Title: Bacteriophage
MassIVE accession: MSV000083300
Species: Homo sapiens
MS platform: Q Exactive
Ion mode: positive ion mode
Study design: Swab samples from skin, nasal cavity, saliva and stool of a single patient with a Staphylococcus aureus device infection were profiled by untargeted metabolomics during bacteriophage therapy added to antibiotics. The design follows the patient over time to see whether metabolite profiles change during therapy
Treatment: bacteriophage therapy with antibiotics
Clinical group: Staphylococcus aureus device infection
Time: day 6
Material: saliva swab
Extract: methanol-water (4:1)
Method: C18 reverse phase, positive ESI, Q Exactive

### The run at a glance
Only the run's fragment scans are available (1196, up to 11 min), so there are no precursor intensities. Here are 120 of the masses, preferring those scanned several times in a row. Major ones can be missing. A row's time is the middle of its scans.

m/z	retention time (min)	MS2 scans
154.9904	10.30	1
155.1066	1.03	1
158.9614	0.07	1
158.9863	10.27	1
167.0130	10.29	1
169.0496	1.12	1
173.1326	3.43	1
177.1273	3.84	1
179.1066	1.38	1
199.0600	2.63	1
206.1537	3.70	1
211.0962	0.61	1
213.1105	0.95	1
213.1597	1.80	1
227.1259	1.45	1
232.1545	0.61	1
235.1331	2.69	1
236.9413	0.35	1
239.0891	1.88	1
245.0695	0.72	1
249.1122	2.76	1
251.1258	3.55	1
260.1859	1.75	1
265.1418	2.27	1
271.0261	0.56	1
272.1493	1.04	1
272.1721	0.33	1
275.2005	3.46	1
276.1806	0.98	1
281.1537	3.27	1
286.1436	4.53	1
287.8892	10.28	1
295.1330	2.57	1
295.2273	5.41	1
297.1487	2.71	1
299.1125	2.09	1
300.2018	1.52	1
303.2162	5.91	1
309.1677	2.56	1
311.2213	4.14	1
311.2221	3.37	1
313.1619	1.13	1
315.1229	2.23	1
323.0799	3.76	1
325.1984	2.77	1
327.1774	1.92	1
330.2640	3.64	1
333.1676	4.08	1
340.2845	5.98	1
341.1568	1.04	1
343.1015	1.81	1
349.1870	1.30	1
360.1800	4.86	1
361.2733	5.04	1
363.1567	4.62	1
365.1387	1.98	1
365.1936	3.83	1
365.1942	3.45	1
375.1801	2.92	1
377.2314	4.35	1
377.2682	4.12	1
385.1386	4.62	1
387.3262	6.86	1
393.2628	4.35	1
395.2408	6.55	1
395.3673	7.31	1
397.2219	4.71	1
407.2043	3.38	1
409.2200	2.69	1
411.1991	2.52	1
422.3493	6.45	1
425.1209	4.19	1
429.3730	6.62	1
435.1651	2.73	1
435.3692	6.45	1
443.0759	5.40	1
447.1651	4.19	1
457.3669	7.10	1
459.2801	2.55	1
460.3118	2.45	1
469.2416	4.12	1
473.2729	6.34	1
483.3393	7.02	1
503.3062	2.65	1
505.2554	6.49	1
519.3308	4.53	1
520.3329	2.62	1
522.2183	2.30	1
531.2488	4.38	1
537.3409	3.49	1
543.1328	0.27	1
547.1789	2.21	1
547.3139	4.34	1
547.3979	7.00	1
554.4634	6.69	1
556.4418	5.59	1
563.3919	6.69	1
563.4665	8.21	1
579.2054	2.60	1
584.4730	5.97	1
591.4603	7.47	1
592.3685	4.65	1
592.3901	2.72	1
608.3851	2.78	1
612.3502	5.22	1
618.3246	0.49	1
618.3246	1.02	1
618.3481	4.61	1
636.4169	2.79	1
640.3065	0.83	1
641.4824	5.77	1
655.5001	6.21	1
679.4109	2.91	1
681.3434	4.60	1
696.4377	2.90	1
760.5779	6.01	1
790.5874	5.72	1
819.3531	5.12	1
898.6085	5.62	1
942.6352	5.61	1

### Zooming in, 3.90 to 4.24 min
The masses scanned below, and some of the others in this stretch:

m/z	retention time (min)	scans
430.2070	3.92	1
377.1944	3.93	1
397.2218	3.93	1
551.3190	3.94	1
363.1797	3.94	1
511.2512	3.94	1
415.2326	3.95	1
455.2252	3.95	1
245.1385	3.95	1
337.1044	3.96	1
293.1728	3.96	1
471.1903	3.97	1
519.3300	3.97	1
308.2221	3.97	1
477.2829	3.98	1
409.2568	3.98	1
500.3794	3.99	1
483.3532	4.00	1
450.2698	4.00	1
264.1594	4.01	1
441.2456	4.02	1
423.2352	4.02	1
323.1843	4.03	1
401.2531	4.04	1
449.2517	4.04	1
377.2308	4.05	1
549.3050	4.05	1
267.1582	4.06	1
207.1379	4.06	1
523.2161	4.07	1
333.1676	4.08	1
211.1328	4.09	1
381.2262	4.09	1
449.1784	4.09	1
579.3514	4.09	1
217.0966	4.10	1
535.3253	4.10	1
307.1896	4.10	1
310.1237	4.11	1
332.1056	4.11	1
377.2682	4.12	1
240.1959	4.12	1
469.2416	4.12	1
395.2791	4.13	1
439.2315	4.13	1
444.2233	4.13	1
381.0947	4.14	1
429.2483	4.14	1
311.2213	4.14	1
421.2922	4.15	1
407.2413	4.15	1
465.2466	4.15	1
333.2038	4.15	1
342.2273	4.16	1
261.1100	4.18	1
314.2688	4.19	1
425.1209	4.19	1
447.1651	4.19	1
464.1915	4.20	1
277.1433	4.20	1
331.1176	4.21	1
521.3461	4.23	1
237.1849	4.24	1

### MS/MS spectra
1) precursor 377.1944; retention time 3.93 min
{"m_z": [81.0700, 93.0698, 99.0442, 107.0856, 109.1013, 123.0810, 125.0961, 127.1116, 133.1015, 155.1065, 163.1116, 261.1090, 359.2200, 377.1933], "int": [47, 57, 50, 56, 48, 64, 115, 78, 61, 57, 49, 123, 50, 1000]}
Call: Tentatively CC(=O)OC1C(O)C(C)(O)C(C=CC(=O)O)C2(C)CCCC(C)(C)C12 (C19H30O6, [M+Na]+). This scan alone may not settle the call.
Fragment ions: 377.1933 C19H30NaO6+ (precursor); 261.1090 C13H18NaO4+; 163.1116 C11H15O+; 155.1065 C9H15O2+; 133.1015 C10H13+; 127.1116 C8H15O+; 125.0961 C8H13O+; 123.0810 C8H11O+; 109.1013 C8H13+; 107.0856 C8H11+; 99.0442 C5H7O2+; 93.0698 C7H9+; 81.0700 C6H9+
Candidates for C19H30O6 [M+Na]+, with the chance of each: CC(=O)OC1C(O)C(C)(O)C(C=CC(=O)O)C2(C)CCCC(C)(C)C12 (0.51); something else (0.49)

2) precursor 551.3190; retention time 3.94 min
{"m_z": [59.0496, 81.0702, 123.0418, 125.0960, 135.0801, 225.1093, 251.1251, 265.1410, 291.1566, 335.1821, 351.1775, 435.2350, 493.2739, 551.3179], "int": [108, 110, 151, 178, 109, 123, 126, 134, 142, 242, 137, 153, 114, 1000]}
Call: Low-mass fragments fit 135.0801 C9H11O+, 125.0960 C8H13O+, 81.0702 C6H9+, 59.0496 C3H7O+. Formula candidates: C28H48NaO9+ 0.19. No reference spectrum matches.

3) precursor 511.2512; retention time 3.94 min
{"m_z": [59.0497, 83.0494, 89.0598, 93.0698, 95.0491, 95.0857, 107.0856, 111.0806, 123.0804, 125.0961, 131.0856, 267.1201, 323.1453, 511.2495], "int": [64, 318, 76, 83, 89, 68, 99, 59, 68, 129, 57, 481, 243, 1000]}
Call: Best ion formula, uncertain: C24H40NaO10+.
Fragment ions: 511.2495 C24H40NaO10+ (precursor); 267.1201 C12H20NaO5+; 131.0856 C10H11+; 125.0961 C8H13O+; 123.0804 C8H11O+; 111.0806 C7H11O+; 107.0856 C8H11+; 95.0857 C7H11+; 95.0491 C6H7O+; 93.0698 C7H9+; 89.0598 C4H9O2+; 83.0494 C5H7O+; 59.0497 C3H7O+

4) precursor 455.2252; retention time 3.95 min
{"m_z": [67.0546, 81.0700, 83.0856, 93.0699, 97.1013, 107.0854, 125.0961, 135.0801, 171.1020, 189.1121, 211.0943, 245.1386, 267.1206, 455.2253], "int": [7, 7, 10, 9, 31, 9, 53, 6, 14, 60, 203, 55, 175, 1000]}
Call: Best ion formula, uncertain: C21H36NaO9+.
Fragment ions: 455.2253 C21H36NaO9+ (precursor); 267.1206 C12H20NaO5+; 245.1386 C12H21O5+; 211.0943 C9H16NaO4+; 189.1121 C9H17O4+; 171.1020 C9H15O3+; 125.0961 C8H13O+; 107.0854 C8H11+; 97.1013 C7H13+; 93.0699 C7H9+; 83.0856 C6H11+

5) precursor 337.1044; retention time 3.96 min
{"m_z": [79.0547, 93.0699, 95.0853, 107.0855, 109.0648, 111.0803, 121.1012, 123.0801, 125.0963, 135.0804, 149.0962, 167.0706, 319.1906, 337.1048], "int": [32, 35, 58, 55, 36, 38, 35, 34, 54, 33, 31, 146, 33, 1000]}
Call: Low-mass fragments fit 167.0706 C9H11O3+, 149.0962 C10H13O+, 135.0804 C9H11O+, 125.0963 C8H13O+, 123.0801 C8H11O+, 121.1012 C9H13+, 111.0803 C7H11O+, 109.0648 C7H9O+, 107.0855 C8H11+, 95.0853 C7H11+, 93.0699 C7H9+, 79.0547 C6H7+. No formula scored well. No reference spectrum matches.

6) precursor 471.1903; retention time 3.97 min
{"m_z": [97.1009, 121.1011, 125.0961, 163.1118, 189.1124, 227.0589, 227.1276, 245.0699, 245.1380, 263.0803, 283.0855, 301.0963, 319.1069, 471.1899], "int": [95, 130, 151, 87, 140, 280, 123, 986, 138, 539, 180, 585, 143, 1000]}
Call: Low-mass fragments fit 163.1118 C11H15O+, 125.0961 C8H13O+, 121.1011 C9H13+, 97.1009 C7H13+. Formula candidates: C20H31N4O7S+ 0.11. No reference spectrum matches.

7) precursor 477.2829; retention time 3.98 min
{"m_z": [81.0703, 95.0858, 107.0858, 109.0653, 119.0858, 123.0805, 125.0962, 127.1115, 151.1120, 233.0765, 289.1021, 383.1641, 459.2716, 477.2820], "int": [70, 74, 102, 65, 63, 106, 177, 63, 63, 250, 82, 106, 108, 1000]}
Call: Neutral losses: H2O to 459.2716. Low-mass fragments fit 151.1120 C10H15O+, 127.1115 C8H15O+, 125.0962 C8H13O+, 123.0805 C8H11O+, 119.0858 C9H11+, 109.0653 C7H9O+, 107.0858 C8H11+, 95.0858 C7H11+, 81.0703 C6H9+. No formula scored well. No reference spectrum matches.

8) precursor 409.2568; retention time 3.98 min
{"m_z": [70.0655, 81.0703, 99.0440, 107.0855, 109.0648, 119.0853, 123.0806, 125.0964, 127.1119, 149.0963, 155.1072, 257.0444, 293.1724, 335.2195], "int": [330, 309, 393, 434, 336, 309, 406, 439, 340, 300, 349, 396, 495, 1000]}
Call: Low-mass fragments fit 155.1072 C9H15O2+, 149.0963 C10H13O+, 127.1119 C8H15O+, 125.0964 C8H13O+, 123.0806 C8H11O+, 119.0853 C9H11+, 109.0648 C7H9O+, 107.0855 C8H11+, 99.0440 C5H7O2+, 81.0703 C6H9+, 70.0655 C4H8N+. No formula scored well. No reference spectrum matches.

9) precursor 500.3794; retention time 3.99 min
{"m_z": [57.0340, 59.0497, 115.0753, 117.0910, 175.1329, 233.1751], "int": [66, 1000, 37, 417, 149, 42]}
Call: [M+NH4]+ of C24H50O9, probably PPG (8), CC(O)COC(C)COC(C)COC(C)COC(C)COC(C)COC(C)COC(C)CO. Likely class: Organooxygen compounds.
Fragment ions: 233.1751 C12H25O4+; 175.1329 C9H19O3+; 117.0910 C6H13O2+; 59.0497 C3H7O+; 57.0340 C3H5O+
Candidates for C24H50O9 [M+NH4]+, with the chance of each: PPG (8), CC(O)COC(C)COC(C)COC(C)COC(C)COC(C)COC(C)COC(C)CO (0.72); CC(O)COC(C)COC(C)COC(C)COCC(C)OCC(C)OCC(C)OCC(C)O (0.06); something else (0.22)

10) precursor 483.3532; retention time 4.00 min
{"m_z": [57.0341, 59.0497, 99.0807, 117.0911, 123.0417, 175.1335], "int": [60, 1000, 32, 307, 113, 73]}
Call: Elutes with scan 9, and together they fit one molecule, C24H50O9, as [M+NH4]+ there and [M+H]+ here. PPG (8), C24H50O9, [M+H]+, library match (level 2). SMILES CC(O)COC(C)COC(C)COC(C)COC(C)COC(C)COC(C)COC(C)CO. Belongs to Organooxygen compounds.
Fragment ions: 175.1335 C9H19O3+; 117.0911 C6H13O2+; 99.0807 C6H11O+; 59.0497 C3H7O+; 57.0341 C3H5O+

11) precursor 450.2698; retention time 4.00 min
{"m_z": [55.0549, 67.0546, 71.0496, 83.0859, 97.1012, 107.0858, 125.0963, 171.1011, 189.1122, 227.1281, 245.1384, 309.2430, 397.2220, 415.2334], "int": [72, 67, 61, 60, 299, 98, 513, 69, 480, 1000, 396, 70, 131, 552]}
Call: Best ion formula, uncertain: C21H40NO9+.
Fragment ions: 415.2334 C21H35O8+ (H2O + NH3 lost); 397.2220 C21H33O7+ (2 H2O + NH3 lost); 309.2430 C19H33O3+; 245.1384 C12H21O5+; 227.1281 C12H19O4+; 189.1122 C9H17O4+; 171.1011 C9H15O3+; 125.0963 C8H13O+; 107.0858 C8H11+; 97.1012 C7H13+; 83.0859 C6H11+; 71.0496 C4H7O+; 67.0546 C5H7+; 55.0549 C4H7+

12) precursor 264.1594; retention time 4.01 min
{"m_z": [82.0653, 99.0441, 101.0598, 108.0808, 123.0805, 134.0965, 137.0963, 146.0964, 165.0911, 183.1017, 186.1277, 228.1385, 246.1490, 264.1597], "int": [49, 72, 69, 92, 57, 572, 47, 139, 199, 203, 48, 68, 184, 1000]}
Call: The ion is C15H22NO3+.
Fragment ions: 264.1597 C15H22NO3+ (precursor); 246.1490 C15H20NO2+ (H2O lost); 228.1385 C15H18NO+ (2 H2O lost); 186.1277 C13H16N+ (C2H6O3 lost); 183.1017 C10H15O3+ (C5H7N lost); 165.0911 C10H13O2+ (C5H9NO lost); 146.0964 C10H12N+; 137.0963 C9H13O+; 134.0965 C9H12N+; 123.0805 C8H11O+; 108.0808 C7H10N+; 101.0598 C5H9O2+; 99.0441 C5H7O2+; 82.0653 C5H8N+

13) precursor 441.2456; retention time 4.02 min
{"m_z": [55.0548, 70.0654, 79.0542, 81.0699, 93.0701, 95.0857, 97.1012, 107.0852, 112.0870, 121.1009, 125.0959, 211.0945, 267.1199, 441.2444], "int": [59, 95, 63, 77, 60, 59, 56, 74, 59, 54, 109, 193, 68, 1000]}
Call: Low-mass fragments fit 125.0959 C8H13O+, 121.1009 C9H13+, 112.0870 C5H10N3+, 107.0852 C8H11+, 97.1012 C7H13+, 95.0857 C7H11+, 93.0701 C7H9+, 81.0699 C6H9+, 79.0542 C6H7+, 70.0654 C4H8N+, 55.0548 C4H7+. Formula candidates: C19H33N6O6+ 0.24. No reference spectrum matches.

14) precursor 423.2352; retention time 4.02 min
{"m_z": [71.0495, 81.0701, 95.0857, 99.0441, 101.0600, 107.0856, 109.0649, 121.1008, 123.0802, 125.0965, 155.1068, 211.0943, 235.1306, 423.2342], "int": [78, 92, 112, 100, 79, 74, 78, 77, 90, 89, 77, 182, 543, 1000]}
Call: Low-mass fragments fit 155.1068 C9H15O2+, 125.0965 C8H13O+, 123.0802 C8H11O+, 121.1008 C9H13+, 109.0649 C7H9O+, 107.0856 C8H11+, 101.0600 C5H9O2+, 99.0441 C5H7O2+, 95.0857 C7H11+, 81.0701 C6H9+, 71.0495 C4H7O+. No formula scored well. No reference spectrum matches.

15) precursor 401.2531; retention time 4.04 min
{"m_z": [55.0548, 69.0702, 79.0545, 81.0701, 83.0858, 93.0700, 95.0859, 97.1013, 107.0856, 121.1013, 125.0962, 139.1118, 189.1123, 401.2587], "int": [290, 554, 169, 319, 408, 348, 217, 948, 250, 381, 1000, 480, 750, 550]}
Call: C21H36O7, [M+H]+: Bonactin or an isomer (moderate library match). CCC(O)CC1CCC(C(C)C(=O)OC(C)CC2CCC(C(C)C(=O)O)O2)O1.
Fragment ions: 139.1118 C9H15O+; 125.0962 C8H13O+; 121.1013 C9H13+; 107.0856 C8H11+; 97.1013 C7H13+; 95.0859 C7H11+; 93.0700 C7H9+; 83.0858 C6H11+; 81.0701 C6H9+; 79.0545 C6H7+; 69.0702 C5H9+; 55.0548 C4H7+

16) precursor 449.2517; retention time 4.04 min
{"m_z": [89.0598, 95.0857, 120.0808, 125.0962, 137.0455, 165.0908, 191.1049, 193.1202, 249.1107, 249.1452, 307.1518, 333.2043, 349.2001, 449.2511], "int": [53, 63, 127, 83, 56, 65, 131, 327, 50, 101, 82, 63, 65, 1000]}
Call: Low-mass fragments fit 137.0455 C5H5N4O+, 125.0962 C8H13O+, 120.0808 C8H10N+, 95.0857 C7H11+, 89.0598 C4H9O2+. No formula scored well. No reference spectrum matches.

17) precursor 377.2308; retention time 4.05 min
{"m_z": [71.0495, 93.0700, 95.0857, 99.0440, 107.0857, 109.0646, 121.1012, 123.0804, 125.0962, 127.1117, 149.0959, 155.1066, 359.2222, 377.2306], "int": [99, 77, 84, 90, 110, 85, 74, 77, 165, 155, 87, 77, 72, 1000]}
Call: Best ion formula, uncertain: C22H33O5+.
Fragment ions: 377.2306 C22H33O5+ (precursor); 359.2222 C22H31O4+ (H2O lost); 155.1066 C9H15O2+; 149.0959 C10H13O+; 127.1117 C8H15O+; 125.0962 C8H13O+; 123.0804 C8H11O+; 121.1012 C9H13+; 109.0646 C7H9O+; 107.0857 C8H11+; 99.0440 C5H7O2+; 95.0857 C7H11+; 93.0700 C7H9+; 71.0495 C4H7O+

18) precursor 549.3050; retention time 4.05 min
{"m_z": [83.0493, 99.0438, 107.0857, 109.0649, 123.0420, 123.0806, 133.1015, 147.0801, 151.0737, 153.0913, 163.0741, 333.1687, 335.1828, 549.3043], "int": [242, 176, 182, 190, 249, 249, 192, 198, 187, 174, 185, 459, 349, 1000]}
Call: Low-mass fragments fit 153.0913 C9H13O2+, 133.1015 C10H13+, 123.0806 C8H11O+, 109.0649 C7H9O+, 107.0857 C8H11+, 99.0438 C5H7O2+, 83.0493 C5H7O+. No formula scored well. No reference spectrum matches.

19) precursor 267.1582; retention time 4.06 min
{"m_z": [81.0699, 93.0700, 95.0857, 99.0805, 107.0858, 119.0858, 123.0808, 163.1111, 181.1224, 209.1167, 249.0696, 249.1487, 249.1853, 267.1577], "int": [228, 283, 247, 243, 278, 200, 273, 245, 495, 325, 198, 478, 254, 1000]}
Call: The ion is C15H23O4+.
Fragment ions: 267.1577 C15H23O4+ (precursor); 249.1487 C15H21O3+ (H2O lost); 209.1167 C12H17O3+ (C3H6O lost); 181.1224 C11H17O2+ (C4H6O2 lost); 163.1111 C11H15O+; 123.0808 C8H11O+; 119.0858 C9H11+; 107.0858 C8H11+; 99.0805 C6H11O+; 95.0857 C7H11+; 93.0700 C7H9+; 81.0699 C6H9+
Candidates, with the chance of each: CC1=COC2OC3(C)CCC4C(C)CCC1C24OO3 as [M+H]+ (0.07); Dihydroartemisinin, CC1CCC2C(C)C(O)OC3OC4(C)CCC1C32OO4 as [M+H-H2O]+ (0.05); something else (0.88)

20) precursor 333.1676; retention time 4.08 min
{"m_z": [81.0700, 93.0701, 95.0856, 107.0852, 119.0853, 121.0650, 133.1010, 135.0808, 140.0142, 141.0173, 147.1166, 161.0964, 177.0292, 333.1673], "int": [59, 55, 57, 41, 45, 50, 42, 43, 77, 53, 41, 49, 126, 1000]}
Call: Best ion formula, uncertain: C17H26NaO5+. This scan alone may not settle the call.
Fragment ions: 333.1673 C17H26NaO5+ (precursor); 161.0964 C11H13O+; 147.1166 C11H15+; 141.0173 C6H5O4+; 135.0808 C9H11O+; 133.1010 C10H13+; 121.0650 C8H9O+; 119.0853 C9H11+; 107.0852 C8H11+; 95.0856 C7H11+; 93.0701 C7H9+; 81.0700 C6H9+

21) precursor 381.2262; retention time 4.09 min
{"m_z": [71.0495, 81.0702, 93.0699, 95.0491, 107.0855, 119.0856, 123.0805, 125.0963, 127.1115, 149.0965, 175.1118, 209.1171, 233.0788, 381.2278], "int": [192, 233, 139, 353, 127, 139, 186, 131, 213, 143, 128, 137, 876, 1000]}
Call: Low-mass fragments fit 149.0965 C10H13O+, 127.1115 C8H15O+, 125.0963 C8H13O+, 123.0805 C8H11O+, 119.0856 C9H11+, 107.0855 C8H11+, 95.0491 C6H7O+, 93.0699 C7H9+, 81.0702 C6H9+, 71.0495 C4H7O+. No formula scored well. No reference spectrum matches.

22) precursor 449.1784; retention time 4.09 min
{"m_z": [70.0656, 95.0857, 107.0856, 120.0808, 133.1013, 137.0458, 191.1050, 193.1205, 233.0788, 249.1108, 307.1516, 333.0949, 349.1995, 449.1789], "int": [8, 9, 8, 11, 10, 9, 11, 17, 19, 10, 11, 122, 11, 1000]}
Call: Best ion formula, uncertain: C21H30NaO9+.
Fragment ions: 449.1789 C21H30NaO9+ (precursor); 349.1995 C18H30NaO5+ (C3O4 lost); 333.0949 C15H18NaO7+; 307.1516 C15H24NaO5+; 249.1108 C12H18NaO4+; 233.0788 C11H14NaO4+; 193.1205 C10H18NaO2+; 191.1050 C10H16NaO2+; 133.1013 C10H13+; 107.0856 C8H11+; 95.0857 C7H11+

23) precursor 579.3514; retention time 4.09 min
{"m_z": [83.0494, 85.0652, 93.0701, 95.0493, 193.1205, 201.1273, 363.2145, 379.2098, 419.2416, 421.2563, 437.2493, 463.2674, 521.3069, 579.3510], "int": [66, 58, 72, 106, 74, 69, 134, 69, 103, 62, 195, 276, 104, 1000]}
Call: Low-mass fragments fit 95.0493 C6H7O+, 93.0701 C7H9+, 85.0652 C5H9O+, 83.0494 C5H7O+. No formula scored well. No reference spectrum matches.

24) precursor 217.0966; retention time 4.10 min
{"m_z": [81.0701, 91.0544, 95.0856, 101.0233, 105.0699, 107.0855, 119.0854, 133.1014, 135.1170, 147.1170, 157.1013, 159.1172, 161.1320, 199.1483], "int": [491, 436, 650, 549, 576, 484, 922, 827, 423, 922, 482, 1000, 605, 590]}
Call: Low-mass fragments fit 133.1014 C10H13+, 119.0854 C9H11+, 107.0855 C8H11+, 105.0699 C8H9+, 95.0856 C7H11+, 91.0544 C7H7+, 81.0701 C6H9+. No formula scored well. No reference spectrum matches.

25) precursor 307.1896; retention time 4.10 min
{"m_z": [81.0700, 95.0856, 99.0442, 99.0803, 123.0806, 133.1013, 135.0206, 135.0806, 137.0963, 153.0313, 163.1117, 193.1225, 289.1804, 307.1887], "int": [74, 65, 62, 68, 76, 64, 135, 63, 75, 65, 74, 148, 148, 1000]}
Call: Neutral losses: H2O to 289.1804. Low-mass fragments fit 163.1117 C11H15O+, 137.0963 C9H13O+, 135.0806 C9H11O+, 133.1013 C10H13+, 123.0806 C8H11O+, 99.0803 C6H11O+, 99.0442 C5H7O2+, 95.0856 C7H11+, 81.0700 C6H9+. No formula scored well. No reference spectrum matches.

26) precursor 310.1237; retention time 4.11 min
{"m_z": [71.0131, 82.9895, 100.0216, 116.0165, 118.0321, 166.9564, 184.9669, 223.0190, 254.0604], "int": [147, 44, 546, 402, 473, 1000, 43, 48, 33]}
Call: Best ion formula, uncertain: C12H25NO4PS+.
Fragment ions: 223.0190 C7H12O4PS+ (C5H13N lost); 166.9564 C3H4O4PS+; 118.0321 C4H8NOS+; 116.0165 C4H6NOS+; 100.0216 C4H6NS+; 82.9895 H4O3P+
Candidates for C12H24NO4PS [M+H]+, with the chance of each: CCCCOP(=O)(OCCCC)SC=CC(=O)NC (in silico) (0.13); something else (0.87)

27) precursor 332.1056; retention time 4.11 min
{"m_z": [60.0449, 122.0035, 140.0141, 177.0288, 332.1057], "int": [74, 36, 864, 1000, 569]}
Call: Best ion formula, uncertain: C12H24NNaO4PS+.
Fragment ions: 332.1057 C12H24NNaO4PS+ (precursor); 177.0288 C4H11NaO4P+; 60.0449 C2H6NO+

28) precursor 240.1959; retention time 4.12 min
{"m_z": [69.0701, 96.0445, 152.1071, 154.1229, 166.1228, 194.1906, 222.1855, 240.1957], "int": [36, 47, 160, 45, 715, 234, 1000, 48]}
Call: Likely formula C14H25NO2 ([M+H]+, ion C14H26NO2+).
Fragment ions: 240.1957 C14H26NO2+ (precursor); 222.1855 C14H24NO+ (H2O lost); 194.1906 C13H24N+ (CH2O2 lost); 166.1228 C10H16NO+ (C4H10O lost); 154.1229 C9H16NO+ (C5H10O lost); 152.1071 C9H14NO+ (C5H12O lost); 96.0445 C5H6NO+

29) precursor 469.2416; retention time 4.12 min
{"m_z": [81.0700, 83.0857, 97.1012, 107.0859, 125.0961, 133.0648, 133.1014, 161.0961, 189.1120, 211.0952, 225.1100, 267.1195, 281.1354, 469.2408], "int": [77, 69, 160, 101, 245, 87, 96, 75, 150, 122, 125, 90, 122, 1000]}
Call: Low-mass fragments fit 133.1014 C10H13+, 125.0961 C8H13O+, 107.0859 C8H11+, 97.1012 C7H13+, 83.0857 C6H11+, 81.0700 C6H9+. No formula scored well. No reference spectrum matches.

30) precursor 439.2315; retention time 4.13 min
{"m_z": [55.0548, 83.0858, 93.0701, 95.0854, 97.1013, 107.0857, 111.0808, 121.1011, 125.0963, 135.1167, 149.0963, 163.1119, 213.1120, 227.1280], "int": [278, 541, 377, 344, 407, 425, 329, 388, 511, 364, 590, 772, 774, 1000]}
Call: Low-mass fragments fit 163.1119 C11H15O+, 149.0963 C10H13O+, 135.1167 C10H15+, 125.0963 C8H13O+, 121.1011 C9H13+, 111.0808 C7H11O+, 107.0857 C8H11+, 97.1013 C7H13+, 95.0854 C7H11+, 93.0701 C7H9+, 83.0858 C6H11+, 55.0548 C4H7+. No formula scored well. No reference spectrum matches.

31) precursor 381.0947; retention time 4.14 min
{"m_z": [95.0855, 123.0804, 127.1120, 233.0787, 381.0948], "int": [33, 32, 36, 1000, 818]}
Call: Best ion formula, uncertain: C19H18NaO7+. This scan alone may not settle the call.
Fragment ions: 381.0948 C19H18NaO7+ (precursor); 233.0787 C11H14NaO4+

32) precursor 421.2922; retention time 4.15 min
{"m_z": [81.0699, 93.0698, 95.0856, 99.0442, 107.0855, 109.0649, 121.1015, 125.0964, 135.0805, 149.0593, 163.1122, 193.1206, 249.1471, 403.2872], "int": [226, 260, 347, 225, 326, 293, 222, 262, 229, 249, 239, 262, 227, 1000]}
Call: Low-mass fragments fit 163.1122 C11H15O+, 135.0805 C9H11O+, 125.0964 C8H13O+, 121.1015 C9H13+, 109.0649 C7H9O+, 107.0855 C8H11+, 99.0442 C5H7O2+, 95.0856 C7H11+, 93.0698 C7H9+, 81.0699 C6H9+. No formula scored well. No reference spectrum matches.

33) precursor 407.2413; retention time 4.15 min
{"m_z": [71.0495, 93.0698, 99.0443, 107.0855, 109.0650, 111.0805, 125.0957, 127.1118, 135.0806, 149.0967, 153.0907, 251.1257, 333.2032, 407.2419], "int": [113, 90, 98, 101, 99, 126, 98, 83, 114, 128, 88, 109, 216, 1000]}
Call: Low-mass fragments fit 149.0967 C10H13O+, 135.0806 C9H11O+, 127.1118 C8H15O+, 111.0805 C7H11O+, 109.0650 C7H9O+, 107.0855 C8H11+, 99.0443 C5H7O2+, 93.0698 C7H9+, 71.0495 C4H7O+. No formula scored well. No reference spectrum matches.

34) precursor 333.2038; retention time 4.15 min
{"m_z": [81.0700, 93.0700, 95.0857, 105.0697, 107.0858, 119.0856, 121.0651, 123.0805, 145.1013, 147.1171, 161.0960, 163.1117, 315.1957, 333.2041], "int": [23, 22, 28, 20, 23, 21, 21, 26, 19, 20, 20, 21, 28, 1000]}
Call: The ion is C18H30NaO4+. This ion alone may not settle the call.
Fragment ions: 333.2041 C18H30NaO4+ (precursor); 163.1117 C11H15O+; 161.0960 C11H13O+; 147.1171 C11H15+; 145.1013 C11H13+; 123.0805 C8H11O+; 121.0651 C8H9O+; 119.0856 C9H11+; 107.0858 C8H11+; 105.0697 C8H9+; 95.0857 C7H11+; 93.0700 C7H9+; 81.0700 C6H9+

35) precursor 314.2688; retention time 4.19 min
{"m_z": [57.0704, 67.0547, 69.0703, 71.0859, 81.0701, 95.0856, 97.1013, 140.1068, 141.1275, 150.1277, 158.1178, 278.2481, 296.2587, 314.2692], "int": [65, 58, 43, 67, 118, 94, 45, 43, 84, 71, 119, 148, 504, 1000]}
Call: The ion is C18H36NO3+. This scan alone may not settle the call.
Fragment ions: 314.2692 C18H36NO3+ (precursor); 296.2587 C18H34NO2+ (H2O lost); 278.2481 C18H32NO+ (2 H2O lost); 158.1178 C8H16NO2+; 150.1277 C10H16N+; 141.1275 C9H17O+; 140.1068 C8H14NO+; 97.1013 C7H13+; 95.0856 C7H11+; 81.0701 C6H9+; 71.0859 C5H11+; 69.0703 C5H9+; 67.0547 C5H7+; 57.0704 C4H9+
Candidates for C18H35NO3 [M+H]+, with the chance of each: Prosopinine, CCC(=O)CCCCCCCCCC1CCC(O)C(CO)N1 (0.06); 12-[5-hydroxy-6-(hydroxymethyl)piperidin-2-yl]dodecan-6-one, CCCCCC(=O)CCCCCCC1CCC(O)C(CO)N1 (0.04); 3-hydroxy-2-hydroxymethyl-6-(8-oxododecyl)piperidine, CCCCC(=O)CCCCCCCC1CCC(O)C(CO)N1 (0.03); something else (0.87)

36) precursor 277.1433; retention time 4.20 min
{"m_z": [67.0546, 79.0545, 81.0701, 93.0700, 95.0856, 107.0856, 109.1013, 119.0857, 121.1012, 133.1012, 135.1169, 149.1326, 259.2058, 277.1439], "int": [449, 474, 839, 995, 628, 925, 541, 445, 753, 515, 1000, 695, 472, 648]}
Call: Best ion formula, uncertain: C16H21O4+.
Fragment ions: 277.1439 C16H21O4+ (precursor); 149.1326 C11H17+; 135.1169 C10H15+; 133.1012 C10H13+; 121.1012 C9H13+; 119.0857 C9H11+; 109.1013 C8H13+; 107.0856 C8H11+; 95.0856 C7H11+; 93.0700 C7H9+; 81.0701 C6H9+; 79.0545 C6H7+; 67.0546 C5H7+

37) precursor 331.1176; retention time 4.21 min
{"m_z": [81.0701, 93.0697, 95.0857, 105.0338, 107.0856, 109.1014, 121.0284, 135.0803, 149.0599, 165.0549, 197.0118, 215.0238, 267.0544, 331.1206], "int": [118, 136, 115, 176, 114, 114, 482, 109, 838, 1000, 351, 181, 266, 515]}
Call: Best ion formula, uncertain: C18H19O6+.
Fragment ions: 331.1206 C18H19O6+ (precursor); 165.0549 C9H9O3+; 149.0599 C9H9O2+; 135.0803 C9H11O+; 121.0284 C7H5O2+; 109.1014 C8H13+; 107.0856 C8H11+; 105.0338 C7H5O+; 95.0857 C7H11+; 93.0697 C7H9+; 81.0701 C6H9+
Candidates for C18H18O6 [M+H]+, with the chance of each: O=C(OCCOCCOC(=O)c1ccc(O)cc1)c1ccccc1 (in silico) (0.09); O=C(OCCOCCOC(=O)c1ccccc1O)c1ccccc1 (in silico) (0.08); something else (0.83)

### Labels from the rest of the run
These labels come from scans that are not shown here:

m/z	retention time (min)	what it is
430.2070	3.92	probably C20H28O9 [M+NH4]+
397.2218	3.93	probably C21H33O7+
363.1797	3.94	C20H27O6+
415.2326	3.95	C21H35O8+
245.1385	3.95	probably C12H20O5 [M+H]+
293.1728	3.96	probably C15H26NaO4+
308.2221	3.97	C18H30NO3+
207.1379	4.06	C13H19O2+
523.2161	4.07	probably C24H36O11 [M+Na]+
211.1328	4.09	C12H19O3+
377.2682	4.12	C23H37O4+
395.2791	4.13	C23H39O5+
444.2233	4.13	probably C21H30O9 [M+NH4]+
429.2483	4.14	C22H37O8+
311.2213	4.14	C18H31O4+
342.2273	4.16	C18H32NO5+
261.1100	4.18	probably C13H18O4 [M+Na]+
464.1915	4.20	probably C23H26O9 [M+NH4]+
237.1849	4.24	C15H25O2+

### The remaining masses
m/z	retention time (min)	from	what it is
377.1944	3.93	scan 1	tentatively CC(=O)OC1C(O)C(C)(O)C(C=CC(=O)O)C2(C)CCCC(C)(C)C12, C19H30O6 [M+Na]+
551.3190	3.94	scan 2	unknown
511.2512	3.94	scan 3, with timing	probably [2M+Na]+ of the molecule that gives 245.1385 (C12H20O5)
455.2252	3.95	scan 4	tentatively C21H36NaO9+
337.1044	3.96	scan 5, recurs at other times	unknown (perhaps background, or a peak's tail)
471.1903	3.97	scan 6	unknown
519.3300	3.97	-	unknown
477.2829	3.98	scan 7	unknown
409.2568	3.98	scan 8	unknown
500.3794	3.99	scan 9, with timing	probably [M+NH4]+ of the molecule that gives 483.3532 (putatively PPG (8)), usually a lab contaminant
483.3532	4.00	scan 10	putatively PPG (8), C24H50O9 [M+H]+, usually a lab contaminant
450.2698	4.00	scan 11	tentatively C21H40NO9+
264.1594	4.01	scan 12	C15H22NO3+
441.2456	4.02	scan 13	unknown
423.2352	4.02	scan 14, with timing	probably [M+Na]+ of the molecule that gives 401.2531 (tentatively Bonactin or an isomer)
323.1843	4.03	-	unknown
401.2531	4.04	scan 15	tentatively Bonactin or an isomer, C21H36O7 [M+H]+
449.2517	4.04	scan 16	unknown
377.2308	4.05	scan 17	tentatively C22H33O5+
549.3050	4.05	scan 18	unknown
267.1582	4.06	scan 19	C15H23O4+
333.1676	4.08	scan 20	tentatively C17H26NaO5+
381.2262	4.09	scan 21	unknown
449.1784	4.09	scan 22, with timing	probably [M+Na]+ of the molecule that gives 444.2233 (C21H30O9)
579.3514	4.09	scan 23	unknown
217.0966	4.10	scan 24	unknown
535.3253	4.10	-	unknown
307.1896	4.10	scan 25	unknown
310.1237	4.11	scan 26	tentatively C12H25NO4PS+
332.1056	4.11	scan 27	tentatively C12H24NNaO4PS+
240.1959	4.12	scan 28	probably C14H25NO2 [M+H]+
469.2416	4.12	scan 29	unknown
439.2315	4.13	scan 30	unknown
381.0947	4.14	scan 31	tentatively C19H18NaO7+
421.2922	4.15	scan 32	unknown
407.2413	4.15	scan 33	unknown
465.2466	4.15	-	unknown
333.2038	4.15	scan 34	probably C18H30NaO4+
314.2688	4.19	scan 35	probably C18H36NO3+
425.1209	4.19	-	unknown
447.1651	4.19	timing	probably [M+H]+ of the molecule that gives 464.1915 (C23H26O9)
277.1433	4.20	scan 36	tentatively C16H21O4+
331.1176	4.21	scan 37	tentatively C18H19O6+
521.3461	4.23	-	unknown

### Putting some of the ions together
- At 3.95 min, 2 masses probably come from one molecule, C12H20O5: 245.1385 [M+H]+ and 511.2512 [2M+Na]+.
- At 4.00 min, 2 masses probably come from one molecule, putatively PPG (8) (C24H50O9), usually a lab contaminant: 483.3532 [M+H]+ and 500.3794 [M+NH4]+.
- At 4.04 min, 2 masses probably come from one molecule, tentatively Bonactin or an isomer (C21H36O7): 401.2531 [M+H]+ and 423.2352 [M+Na]+.
- At 4.13 min, 2 masses probably come from one molecule, C21H30O9: 444.2233 [M+NH4]+ and 449.1784 [M+Na]+.
- At 4.20 min, 2 masses probably come from one molecule, C23H26O9: 464.1915 [M+NH4]+ and 447.1651 [M+H]+.